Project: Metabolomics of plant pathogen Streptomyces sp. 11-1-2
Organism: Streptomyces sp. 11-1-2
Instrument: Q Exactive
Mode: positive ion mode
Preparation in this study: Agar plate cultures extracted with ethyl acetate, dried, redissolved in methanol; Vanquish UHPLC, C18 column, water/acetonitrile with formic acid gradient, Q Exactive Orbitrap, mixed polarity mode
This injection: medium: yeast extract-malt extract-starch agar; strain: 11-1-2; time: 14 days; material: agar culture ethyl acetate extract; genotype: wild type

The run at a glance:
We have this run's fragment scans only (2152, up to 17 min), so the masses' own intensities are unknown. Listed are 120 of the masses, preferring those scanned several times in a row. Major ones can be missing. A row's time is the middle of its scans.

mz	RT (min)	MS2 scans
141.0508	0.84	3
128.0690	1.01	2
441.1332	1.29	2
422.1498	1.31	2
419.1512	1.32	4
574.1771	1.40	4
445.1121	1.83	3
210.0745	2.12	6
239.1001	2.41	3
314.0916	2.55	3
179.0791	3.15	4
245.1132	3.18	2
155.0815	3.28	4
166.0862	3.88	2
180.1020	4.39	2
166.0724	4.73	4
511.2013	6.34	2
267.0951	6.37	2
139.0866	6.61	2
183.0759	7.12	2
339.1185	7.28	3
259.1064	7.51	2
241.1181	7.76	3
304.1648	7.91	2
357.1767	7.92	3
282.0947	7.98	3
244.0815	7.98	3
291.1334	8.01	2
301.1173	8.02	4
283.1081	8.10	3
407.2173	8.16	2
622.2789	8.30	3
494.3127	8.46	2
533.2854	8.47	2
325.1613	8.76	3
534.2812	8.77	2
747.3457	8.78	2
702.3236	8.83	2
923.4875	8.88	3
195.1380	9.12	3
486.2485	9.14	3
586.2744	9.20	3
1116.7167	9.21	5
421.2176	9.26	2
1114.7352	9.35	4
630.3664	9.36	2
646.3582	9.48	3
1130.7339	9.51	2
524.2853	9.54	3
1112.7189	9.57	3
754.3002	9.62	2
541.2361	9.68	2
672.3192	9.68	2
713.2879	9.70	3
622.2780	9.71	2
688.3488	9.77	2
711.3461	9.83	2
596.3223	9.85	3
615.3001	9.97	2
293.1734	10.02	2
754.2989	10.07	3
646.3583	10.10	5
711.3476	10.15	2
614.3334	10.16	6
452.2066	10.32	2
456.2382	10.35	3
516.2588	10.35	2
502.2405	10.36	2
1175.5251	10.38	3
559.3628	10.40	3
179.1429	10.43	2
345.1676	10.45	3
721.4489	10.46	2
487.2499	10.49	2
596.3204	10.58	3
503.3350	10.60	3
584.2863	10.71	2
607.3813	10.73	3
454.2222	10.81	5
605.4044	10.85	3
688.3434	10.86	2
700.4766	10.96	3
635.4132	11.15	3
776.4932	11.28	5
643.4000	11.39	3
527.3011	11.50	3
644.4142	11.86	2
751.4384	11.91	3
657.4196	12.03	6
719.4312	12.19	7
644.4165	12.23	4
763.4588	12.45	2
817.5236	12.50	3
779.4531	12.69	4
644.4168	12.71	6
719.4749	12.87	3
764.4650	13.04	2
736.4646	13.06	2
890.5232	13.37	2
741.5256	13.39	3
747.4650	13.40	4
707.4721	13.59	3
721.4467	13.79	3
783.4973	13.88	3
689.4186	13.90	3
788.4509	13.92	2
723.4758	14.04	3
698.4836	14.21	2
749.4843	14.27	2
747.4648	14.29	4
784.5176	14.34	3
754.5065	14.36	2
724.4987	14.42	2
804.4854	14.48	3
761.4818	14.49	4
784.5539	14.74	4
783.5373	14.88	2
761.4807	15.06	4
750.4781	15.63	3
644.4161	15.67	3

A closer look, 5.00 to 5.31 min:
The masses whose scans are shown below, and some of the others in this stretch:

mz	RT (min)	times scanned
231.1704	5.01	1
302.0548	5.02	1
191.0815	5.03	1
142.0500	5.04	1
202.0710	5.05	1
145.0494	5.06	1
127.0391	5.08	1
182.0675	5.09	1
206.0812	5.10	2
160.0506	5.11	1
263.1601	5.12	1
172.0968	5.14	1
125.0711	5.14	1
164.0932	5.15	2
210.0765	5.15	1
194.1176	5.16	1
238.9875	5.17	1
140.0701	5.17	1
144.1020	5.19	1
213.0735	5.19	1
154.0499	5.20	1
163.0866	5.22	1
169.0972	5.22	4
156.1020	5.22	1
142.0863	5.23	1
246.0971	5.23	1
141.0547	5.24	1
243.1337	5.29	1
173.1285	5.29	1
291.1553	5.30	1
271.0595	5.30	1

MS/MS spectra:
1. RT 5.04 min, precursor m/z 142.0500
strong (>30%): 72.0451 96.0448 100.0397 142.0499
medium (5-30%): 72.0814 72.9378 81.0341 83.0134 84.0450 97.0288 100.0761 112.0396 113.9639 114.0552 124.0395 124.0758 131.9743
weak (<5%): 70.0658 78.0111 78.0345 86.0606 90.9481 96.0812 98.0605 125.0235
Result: The ion is C6H8NO3+.
Annotated peaks: 142.0499 = C6H8NO3+ precursor; 125.0235 = C6H5O3+ loss of NH3; 124.0395 = C6H6NO2+ loss of H2O; 114.0552 = C5H8NO2+ loss of CO; 112.0396 = C5H6NO2+ loss of CH2O; 100.0397 = C4H6NO2+ loss of C2H2O; 98.0605 = C5H8NO+ loss of CO2; 97.0288 = C5H5O2+ loss of CH3NO; 96.0448 = C5H6NO+ loss of CH2O2; 84.0450 = C4H6NO+ loss of C2H2O2; 83.0134 = C4H3O2+ loss of C2H5NO; 81.0341 = C5H5O+ loss of CH3NO2; 72.0451 = C3H6NO+ loss of C3H2O2

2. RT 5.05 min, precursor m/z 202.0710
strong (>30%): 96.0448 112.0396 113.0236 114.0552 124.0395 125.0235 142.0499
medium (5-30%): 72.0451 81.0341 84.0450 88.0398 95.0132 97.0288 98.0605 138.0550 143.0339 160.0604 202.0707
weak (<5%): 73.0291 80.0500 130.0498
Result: The ion is C8H12NO5+.
Annotated peaks: 202.0707 = C8H12NO5+ precursor; 160.0604 = C6H10NO4+ loss of C2H2O; 143.0339 = C6H7O4+ loss of C2H5NO; 142.0499 = C6H8NO3+ loss of C2H4O2; 138.0550 = C7H8NO2+ loss of CH2O2 + H2O; 130.0498 = C5H8NO3+ loss of C3H4O2; 125.0235 = C6H5O3+ loss of C2H7NO2; 124.0395 = C6H6NO2+ loss of C2H6O3; 114.0552 = C5H8NO2+ loss of C3H4O3; 113.0236 = C5H5O3+ loss of C3H7NO2; 112.0396 = C5H6NO2+ loss of C3H6O3; 98.0605 = C5H8NO+; 97.0288 = C5H5O2+; 96.0448 = C5H6NO+; 95.0132 = C5H3O2+; 88.0398 = C3H6NO2+; 84.0450 = C4H6NO+; 81.0341 = C5H5O+; 72.0451 = C3H6NO+
Candidates, with the chance of each: CC(=O)NC1C(=O)OC(CO)C(O)C1O as [M+H-H2O]+ (0.17); CC(=O)NC1=CC(O)C(CO)OC1=O as [M+H]+ (0.12); CC(=O)NC1C2OCC(O2)C2OC12O as [M+H]+ (0.05); none of these (0.66)

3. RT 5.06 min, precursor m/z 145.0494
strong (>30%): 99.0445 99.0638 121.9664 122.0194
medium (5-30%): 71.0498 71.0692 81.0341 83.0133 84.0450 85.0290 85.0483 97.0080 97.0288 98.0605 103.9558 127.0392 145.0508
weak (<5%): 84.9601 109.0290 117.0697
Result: Tentative composition C6H9O4+. Much of the strong signal is not assigned to this ion.

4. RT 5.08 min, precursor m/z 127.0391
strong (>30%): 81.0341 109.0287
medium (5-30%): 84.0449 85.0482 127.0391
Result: The ion is C6H7O3+.
Annotated peaks: 127.0391 = C6H7O3+ precursor; 109.0287 = C6H5O2+ loss of H2O; 81.0341 = C5H5O+ loss of CH2O2

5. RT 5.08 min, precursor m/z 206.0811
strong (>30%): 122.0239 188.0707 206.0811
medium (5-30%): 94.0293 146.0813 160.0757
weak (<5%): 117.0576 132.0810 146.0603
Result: Likely formula C11H11NO3 ([M+H]+, ion C11H12NO3+).
Annotated peaks: 206.0811 = C11H12NO3+ precursor; 188.0707 = C11H10NO2+ loss of H2O; 160.0757 = C10H10NO+ loss of CH2O2; 122.0239 = C6H4NO2+ loss of C5H8O; 94.0293 = C5H4NO+
Candidates for C11H11NO3 [M+H]+, with the chance of each: C#CCCC(=O)Nc1c(O)cccc1O (in silico) (0.14); 3-[(4-hydroxyanilino)methylidene]oxolan-2-one, O=C1OCCC1=CNc1ccc(O)cc1 (0.05); none of these (0.81)

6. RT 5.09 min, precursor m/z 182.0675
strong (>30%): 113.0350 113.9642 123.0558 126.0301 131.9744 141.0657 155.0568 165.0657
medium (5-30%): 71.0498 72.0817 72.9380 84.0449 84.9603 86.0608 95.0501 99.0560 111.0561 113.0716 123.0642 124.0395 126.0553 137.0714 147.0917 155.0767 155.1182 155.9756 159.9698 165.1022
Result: Likely formula C6H7N5O2 ([M+H]+, ion C6H8N5O2+). This scan alone may not settle the call.
Annotated peaks: 165.0657 = C6H7N5O+•; 155.0568 = C5H7N4O2+ loss of HCN; 126.0301 = C4H4N3O2+ loss of C2H4N2; 113.0350 = C4H5N2O2+ loss of C2H3N3; 111.0561 = C5H7N2O+ loss of CHN3O; 99.0560 = C4H7N2O+ loss of C2HN3O; 86.0608 = C4H8NO+ loss of C2N4O; 84.0449 = C4H6NO+ loss of C2H2N4O

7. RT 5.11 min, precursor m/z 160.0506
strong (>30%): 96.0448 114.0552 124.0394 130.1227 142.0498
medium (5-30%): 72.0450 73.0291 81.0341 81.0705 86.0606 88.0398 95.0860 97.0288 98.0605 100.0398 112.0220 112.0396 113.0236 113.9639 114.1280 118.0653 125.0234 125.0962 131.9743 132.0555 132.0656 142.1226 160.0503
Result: Tentative composition C8H6N3O+. Another ion of the same compound would help confirm this. Much of the strong signal is not assigned to this ion.

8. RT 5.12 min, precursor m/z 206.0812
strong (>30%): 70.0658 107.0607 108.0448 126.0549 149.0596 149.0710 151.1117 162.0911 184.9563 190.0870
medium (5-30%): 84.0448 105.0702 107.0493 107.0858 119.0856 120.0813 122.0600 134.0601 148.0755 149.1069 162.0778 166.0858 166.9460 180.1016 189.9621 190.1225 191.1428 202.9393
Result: The ion is C11H12NO3+. This scan alone may not settle the call.

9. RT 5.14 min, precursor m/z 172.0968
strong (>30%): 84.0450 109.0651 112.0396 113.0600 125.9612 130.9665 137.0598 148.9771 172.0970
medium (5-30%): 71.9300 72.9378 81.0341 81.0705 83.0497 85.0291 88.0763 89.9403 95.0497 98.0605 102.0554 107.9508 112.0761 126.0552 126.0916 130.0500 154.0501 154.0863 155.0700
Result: Likely formula C8H13NO3 ([M+H]+, ion C8H14NO3+).
Annotated peaks: 172.0970 = C8H14NO3+ precursor; 155.0700 = C8H11O3+ loss of NH3; 154.0863 = C8H12NO2+ loss of H2O; 137.0598 = C8H9O2+ loss of H2O + NH3; 130.0500 = C5H8NO3+ loss of C3H6; 126.0916 = C7H12NO+ loss of CH2O2; 126.0552 = C6H8NO2+ loss of C2H6O; 113.0600 = C6H9O2+ loss of C2H5NO; 112.0761 = C6H10NO+ loss of C2H4O2; 112.0396 = C5H6NO2+ loss of C3H8O; 109.0651 = C7H9O+ loss of CH5NO2; 102.0554 = C4H8NO2+ loss of C4H6O; 98.0605 = C5H8NO+ loss of C3H6O2; 95.0497 = C6H7O+ loss of C2H7NO2; 88.0763 = C4H10NO+ loss of C4H4O2; 85.0291 = C4H5O2+ loss of C4H9NO; 84.0450 = C4H6NO+ loss of C4H8O2; 83.0497 = C5H7O+ loss of C3H7NO2; 81.0705 = C6H9+ loss of C2H5NO3; 81.0341 = C5H5O+ loss of C3H9NO2

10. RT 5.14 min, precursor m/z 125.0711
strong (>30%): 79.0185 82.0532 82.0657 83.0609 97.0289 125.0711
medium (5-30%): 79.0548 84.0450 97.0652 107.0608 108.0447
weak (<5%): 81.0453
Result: The ion is C6H9N2O+.
Annotated peaks: 125.0711 = C6H9N2O+ precursor; 108.0447 = C6H6NO+ loss of NH3; 107.0608 = C6H7N2+ loss of H2O; 84.0450 = C4H6NO+ loss of C2H3N; 83.0609 = C4H7N2+ loss of C2H2O; 82.0657 = C5H8N+ loss of HNCO; 79.0185 = C5H3O+ loss of CH6N2

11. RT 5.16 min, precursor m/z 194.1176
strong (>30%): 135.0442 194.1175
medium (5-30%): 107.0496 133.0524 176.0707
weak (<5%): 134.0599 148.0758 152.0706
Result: The ion is C11H16NO2+.
Annotated peaks: 194.1175 = C11H16NO2+ precursor; 152.0706 = C8H10NO2+ loss of C3H6; 148.0758 = C9H10NO+ loss of C2H6O; 135.0442 = C8H7O2+ loss of C3H9N; 134.0599 = C8H8NO+ loss of C3H8O; 107.0496 = C7H7O+ loss of C4H9NO

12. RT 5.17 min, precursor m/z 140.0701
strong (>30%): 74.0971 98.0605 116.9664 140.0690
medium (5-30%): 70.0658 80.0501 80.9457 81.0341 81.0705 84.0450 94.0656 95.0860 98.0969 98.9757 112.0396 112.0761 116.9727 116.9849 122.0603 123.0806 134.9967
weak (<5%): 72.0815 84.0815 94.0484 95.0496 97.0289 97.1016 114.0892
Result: Mass differences fit H2O to 122.0603, CO to 112.0761, C2H4 to 112.0396, C2H2O to 98.0605. Small ions: 122.0603 C7H8NO+, 112.0761 C6H10NO+, 112.0396 C5H6NO2+, 98.0605 C5H8NO+, 97.0289 C5H5O2+, 95.0496 C6H7O+, 94.0656 C6H8N+, 84.0450 C4H6NO+, 80.0501 C5H6N+. Commonly read as 84.0450 (glutamate or glutamine fragment), though other structures fit. No confident formula. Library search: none.

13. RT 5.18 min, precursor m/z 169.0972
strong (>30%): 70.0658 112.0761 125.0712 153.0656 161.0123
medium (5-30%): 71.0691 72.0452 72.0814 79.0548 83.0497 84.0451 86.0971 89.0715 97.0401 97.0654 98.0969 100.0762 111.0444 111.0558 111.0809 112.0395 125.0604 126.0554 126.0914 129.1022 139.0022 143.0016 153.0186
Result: Likely formula C8H12N2O2 ([M+H]+, ion C8H13N2O2+).
Annotated peaks: 153.0656 = C7H9N2O2+ loss of CH4; 126.0914 = C7H12NO+ loss of HNCO; 126.0554 = C6H8NO2+ loss of C2H5N; 125.0712 = C6H9N2O+ loss of C2H4O; 125.0604 = C7H9O2+ loss of CH4N2; 112.0761 = C6H10NO+ loss of C2H3NO; 112.0395 = C5H6NO2+ loss of C3H7N; 111.0809 = C7H11O+ loss of CH2N2O; 111.0558 = C5H7N2O+ loss of C3H6O; 111.0444 = C6H7O2+ loss of C2H6N2; 100.0762 = C5H10NO+ loss of C3H3NO; 98.0969 = C6H12N+ loss of C2HNO2; 97.0654 = C6H9O+ loss of C2H4N2O; 97.0401 = C4H5N2O+ loss of C4H8O; 89.0715 = C3H9N2O+ loss of C5H4O; 86.0971 = C5H12N+ loss of C3HNO2; 84.0451 = C4H6NO+ loss of C4H7NO; 83.0497 = C5H7O+ loss of C3H6N2O; 79.0548 = C6H7+ loss of C2H6N2O2; 72.0814 = C4H10N+ loss of C4H3NO2; 72.0452 = C3H6NO+ loss of C5H7NO; 70.0658 = C4H8N+ loss of C4H5NO2
Candidates for C8H12N2O2 [M+H]+, with the chance of each: N-prop-2-enoylpyrrolidine-2-carboxamide, C=CC(=O)NC(=O)C1CCCN1 (0.09); Cyclo(-Ala-Pro), CC1N=C(O)C2CCCN2C1=O (0.05); none of these (0.86)

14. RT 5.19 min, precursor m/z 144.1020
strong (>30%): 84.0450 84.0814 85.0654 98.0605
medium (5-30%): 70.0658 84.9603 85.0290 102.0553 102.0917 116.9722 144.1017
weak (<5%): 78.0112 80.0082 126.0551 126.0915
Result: The ion is C7H14NO2+.
Annotated peaks: 144.1017 = C7H14NO2+ precursor; 102.0917 = C5H12NO+ loss of C2H2O; 102.0553 = C4H8NO2+ loss of C3H6; 98.0605 = C5H8NO+ loss of C2H6O; 85.0654 = C5H9O+ loss of C2H5NO; 85.0290 = C4H5O2+ loss of C3H9N; 84.0814 = C5H10N+ loss of C2H4O2; 84.0450 = C4H6NO+ loss of C3H8O; 70.0658 = C4H8N+ loss of C3H6O2

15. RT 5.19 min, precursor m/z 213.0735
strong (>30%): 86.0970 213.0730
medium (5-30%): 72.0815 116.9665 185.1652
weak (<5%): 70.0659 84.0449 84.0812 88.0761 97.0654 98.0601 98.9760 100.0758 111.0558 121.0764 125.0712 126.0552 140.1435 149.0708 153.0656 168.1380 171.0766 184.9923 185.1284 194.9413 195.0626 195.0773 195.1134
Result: Small ions: 171.0766 C7H11N2O3+, 149.0708 C8H9N2O+, 121.0764 C7H9N2+, 84.0449 C4H6NO+. No confident formula. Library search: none.

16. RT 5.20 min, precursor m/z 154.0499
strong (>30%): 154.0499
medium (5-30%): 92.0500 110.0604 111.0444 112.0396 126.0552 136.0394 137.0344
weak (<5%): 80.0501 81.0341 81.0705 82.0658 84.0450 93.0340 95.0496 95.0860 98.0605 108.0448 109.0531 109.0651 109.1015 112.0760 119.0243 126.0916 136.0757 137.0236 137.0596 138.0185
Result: Likely formula C7H7NO3 ([M+H]+, ion C7H8NO3+).
Annotated peaks: 154.0499 = C7H8NO3+ precursor; 138.0185 = C6H4NO3+ loss of CH4; 137.0236 = C7H5O3+ loss of NH3; 136.0394 = C7H6NO2+ loss of H2O; 126.0552 = C6H8NO2+ loss of CO; 112.0396 = C5H6NO2+ loss of C2H2O; 111.0444 = C6H7O2+ loss of HNCO; 110.0604 = C6H8NO+ loss of CO2; 108.0448 = C6H6NO+ loss of CH2O2; 98.0605 = C5H8NO+ loss of C2O2; 95.0496 = C6H7O+ loss of CHNO2; 93.0340 = C6H5O+ loss of CH3NO2; 92.0500 = C6H6N+ loss of CH2O3; 84.0450 = C4H6NO+ loss of C3H2O2; 82.0658 = C5H8N+ loss of C2O3; 81.0341 = C5H5O+ loss of C2H3NO2; 80.0501 = C5H6N+ loss of C2H2O3
Candidates for C7H7NO3 [M+H]+, with the chance of each: 3-amino-5-hydroxybenzoic acid, Nc1cc(O)cc(C(=O)O)c1 (0.16); 3-amino-4-hydroxybenzoic acid, Nc1cc(C(=O)O)ccc1O (0.10); 4-Amino-3-hydroxybenzoic acid, Nc1ccc(C(=O)O)cc1O (0.06); 5-Aminosalicylic acid, Nc1ccc(O)c(C(=O)O)c1 (0.03); none of these (0.65)

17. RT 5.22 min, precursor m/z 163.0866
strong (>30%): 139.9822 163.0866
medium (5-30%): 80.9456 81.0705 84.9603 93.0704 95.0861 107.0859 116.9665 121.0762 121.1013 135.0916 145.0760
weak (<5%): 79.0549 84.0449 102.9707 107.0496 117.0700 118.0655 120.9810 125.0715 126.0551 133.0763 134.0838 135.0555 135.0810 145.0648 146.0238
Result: Likely formula C9H10N2O ([M+H]+, ion C9H11N2O+).

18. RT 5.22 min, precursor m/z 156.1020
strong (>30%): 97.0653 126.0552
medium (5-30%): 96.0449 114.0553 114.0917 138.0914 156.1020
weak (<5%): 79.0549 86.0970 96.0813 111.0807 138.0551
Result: The ion is C8H14NO2+.
Annotated peaks: 156.1020 = C8H14NO2+ precursor; 138.0914 = C8H12NO+ loss of H2O; 126.0552 = C6H8NO2+ loss of C2H6; 114.0917 = C6H12NO+ loss of C2H2O; 114.0553 = C5H8NO2+ loss of C3H6; 97.0653 = C6H9O+ loss of C2H5NO; 96.0449 = C5H6NO+ loss of C3H8O; 86.0970 = C5H12N+ loss of C3H2O2

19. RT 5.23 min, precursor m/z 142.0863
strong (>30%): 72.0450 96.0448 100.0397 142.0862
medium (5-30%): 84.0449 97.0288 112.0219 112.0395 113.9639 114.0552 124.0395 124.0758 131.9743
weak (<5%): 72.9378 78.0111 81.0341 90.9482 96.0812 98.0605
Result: The ion is C7H12NO2+.
Annotated peaks: 142.0862 = C7H12NO2+ precursor; 124.0758 = C7H10NO+ loss of H2O; 114.0552 = C5H8NO2+ loss of C2H4; 112.0395 = C5H6NO2+ loss of C2H6; 100.0397 = C4H6NO2+ loss of C3H6; 97.0288 = C5H5O2+ loss of C2H7N; 96.0812 = C6H10N+ loss of CH2O2; 96.0448 = C5H6NO+ loss of C2H6O; 84.0449 = C4H6NO+ loss of C3H6O; 72.0450 = C3H6NO+ loss of C4H6O

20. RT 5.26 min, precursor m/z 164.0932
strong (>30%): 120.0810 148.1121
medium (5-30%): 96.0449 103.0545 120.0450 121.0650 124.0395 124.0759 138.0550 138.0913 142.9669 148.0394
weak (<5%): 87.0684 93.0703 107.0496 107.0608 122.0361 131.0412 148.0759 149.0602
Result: Small ions: 124.0759 C7H10NO+, 121.0650 C8H9O+, 120.0810 C8H10N+, 103.0545 C8H7+, 96.0449 C5H6NO+. Commonly read as 120.0810 (phenylalanine immonium), though other structures fit. No confident formula. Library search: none.

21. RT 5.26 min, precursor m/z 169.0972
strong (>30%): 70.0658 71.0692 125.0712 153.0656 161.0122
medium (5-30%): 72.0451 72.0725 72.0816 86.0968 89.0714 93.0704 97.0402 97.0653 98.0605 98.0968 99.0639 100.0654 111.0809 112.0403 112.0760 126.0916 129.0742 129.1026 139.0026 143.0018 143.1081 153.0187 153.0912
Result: Likely formula C8H12N2O2 ([M+H]+, ion C8H13N2O2+).
Annotated peaks: 153.0656 = C7H9N2O2+ loss of CH4; 126.0916 = C7H12NO+ loss of HNCO; 125.0712 = C6H9N2O+ loss of C2H4O; 112.0760 = C6H10NO+ loss of C2H3NO; 112.0403 = C5H6NO2+ loss of C3H7N; 111.0809 = C7H11O+ loss of CH2N2O; 98.0968 = C6H12N+ loss of C2HNO2; 98.0605 = C5H8NO+ loss of C3H5NO; 97.0653 = C6H9O+ loss of C2H4N2O; 97.0402 = C4H5N2O+ loss of C4H8O; 93.0704 = C7H9+ loss of CH4N2O2; 89.0714 = C3H9N2O+ loss of C5H4O; 86.0968 = C5H12N+ loss of C3HNO2; 72.0816 = C4H10N+ loss of C4H3NO2; 72.0451 = C3H6NO+ loss of C5H7NO; 70.0658 = C4H8N+ loss of C4H5NO2
Candidates for C8H12N2O2 [M+H]+, with the chance of each: N-prop-2-enoylpyrrolidine-2-carboxamide, C=CC(=O)NC(=O)C1CCCN1 (0.09); Cyclo(-Ala-Pro), CC1N=C(O)C2CCCN2C1=O (0.05); none of these (0.86)

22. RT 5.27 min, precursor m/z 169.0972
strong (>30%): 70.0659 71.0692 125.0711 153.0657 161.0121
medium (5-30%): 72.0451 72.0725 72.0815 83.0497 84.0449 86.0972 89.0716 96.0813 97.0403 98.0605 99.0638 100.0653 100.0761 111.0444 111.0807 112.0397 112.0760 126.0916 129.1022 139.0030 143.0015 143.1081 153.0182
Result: Likely formula C8H12N2O2 ([M+H]+, ion C8H13N2O2+).
Annotated peaks: 153.0657 = C7H9N2O2+ loss of CH4; 126.0916 = C7H12NO+ loss of HNCO; 125.0711 = C6H9N2O+ loss of C2H4O; 112.0760 = C6H10NO+ loss of C2H3NO; 112.0397 = C5H6NO2+ loss of C3H7N; 111.0807 = C7H11O+ loss of CH2N2O; 111.0444 = C6H7O2+ loss of C2H6N2; 100.0761 = C5H10NO+ loss of C3H3NO; 98.0605 = C5H8NO+ loss of C3H5NO; 97.0403 = C4H5N2O+ loss of C4H8O; 96.0813 = C6H10N+ loss of C2H3NO2; 89.0716 = C3H9N2O+ loss of C5H4O; 86.0972 = C5H12N+ loss of C3HNO2; 84.0449 = C4H6NO+ loss of C4H7NO; 83.0497 = C5H7O+ loss of C3H6N2O; 72.0815 = C4H10N+ loss of C4H3NO2; 72.0451 = C3H6NO+ loss of C5H7NO; 70.0659 = C4H8N+ loss of C4H5NO2
Candidates for C8H12N2O2 [M+H]+, with the chance of each: N-prop-2-enoylpyrrolidine-2-carboxamide, C=CC(=O)NC(=O)C1CCCN1 (0.09); Cyclo(-Ala-Pro), CC1N=C(O)C2CCCN2C1=O (0.05); none of these (0.86)

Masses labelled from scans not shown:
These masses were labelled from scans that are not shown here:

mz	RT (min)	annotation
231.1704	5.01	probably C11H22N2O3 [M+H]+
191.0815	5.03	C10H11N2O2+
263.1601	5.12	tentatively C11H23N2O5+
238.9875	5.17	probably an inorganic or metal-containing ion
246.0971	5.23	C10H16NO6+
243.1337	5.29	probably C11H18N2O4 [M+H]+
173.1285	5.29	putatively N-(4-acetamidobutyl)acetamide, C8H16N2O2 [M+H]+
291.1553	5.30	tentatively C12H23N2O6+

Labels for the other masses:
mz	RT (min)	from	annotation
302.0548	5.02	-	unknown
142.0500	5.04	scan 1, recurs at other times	C6H8NO3+ (perhaps background, or a peak's tail)
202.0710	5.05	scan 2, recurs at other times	C8H12NO5+ (perhaps background, or a peak's tail)
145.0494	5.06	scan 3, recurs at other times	tentatively C6H9O4+ (the spectrum may be mixed) (perhaps background, or a peak's tail)
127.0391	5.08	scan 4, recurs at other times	C6H7O3+ (perhaps background, or a peak's tail)
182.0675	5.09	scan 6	probably C6H7N5O2 [M+H]+
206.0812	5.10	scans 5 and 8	probably C11H11NO3 [M+H]+
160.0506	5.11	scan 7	tentatively C8H6N3O+ (the spectrum may be mixed)
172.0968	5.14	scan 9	probably C8H13NO3 [M+H]+
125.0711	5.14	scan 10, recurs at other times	C6H9N2O+ (perhaps background, or a peak's tail)
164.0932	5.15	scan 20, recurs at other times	unknown (perhaps background, or a peak's tail)
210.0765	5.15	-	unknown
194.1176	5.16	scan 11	C11H16NO2+
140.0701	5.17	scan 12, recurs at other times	unknown (perhaps background, or a peak's tail)
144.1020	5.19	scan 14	C7H14NO2+
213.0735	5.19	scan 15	unknown
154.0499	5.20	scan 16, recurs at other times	probably C7H7NO3 [M+H]+ (perhaps background, or a peak's tail)
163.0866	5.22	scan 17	probably C9H10N2O [M+H]+
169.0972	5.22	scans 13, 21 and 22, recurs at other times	probably C8H12N2O2 [M+H]+ (perhaps background, or a peak's tail)
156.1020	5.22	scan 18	C8H14NO2+
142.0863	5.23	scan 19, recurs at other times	C7H12NO2+ (perhaps background, or a peak's tail)
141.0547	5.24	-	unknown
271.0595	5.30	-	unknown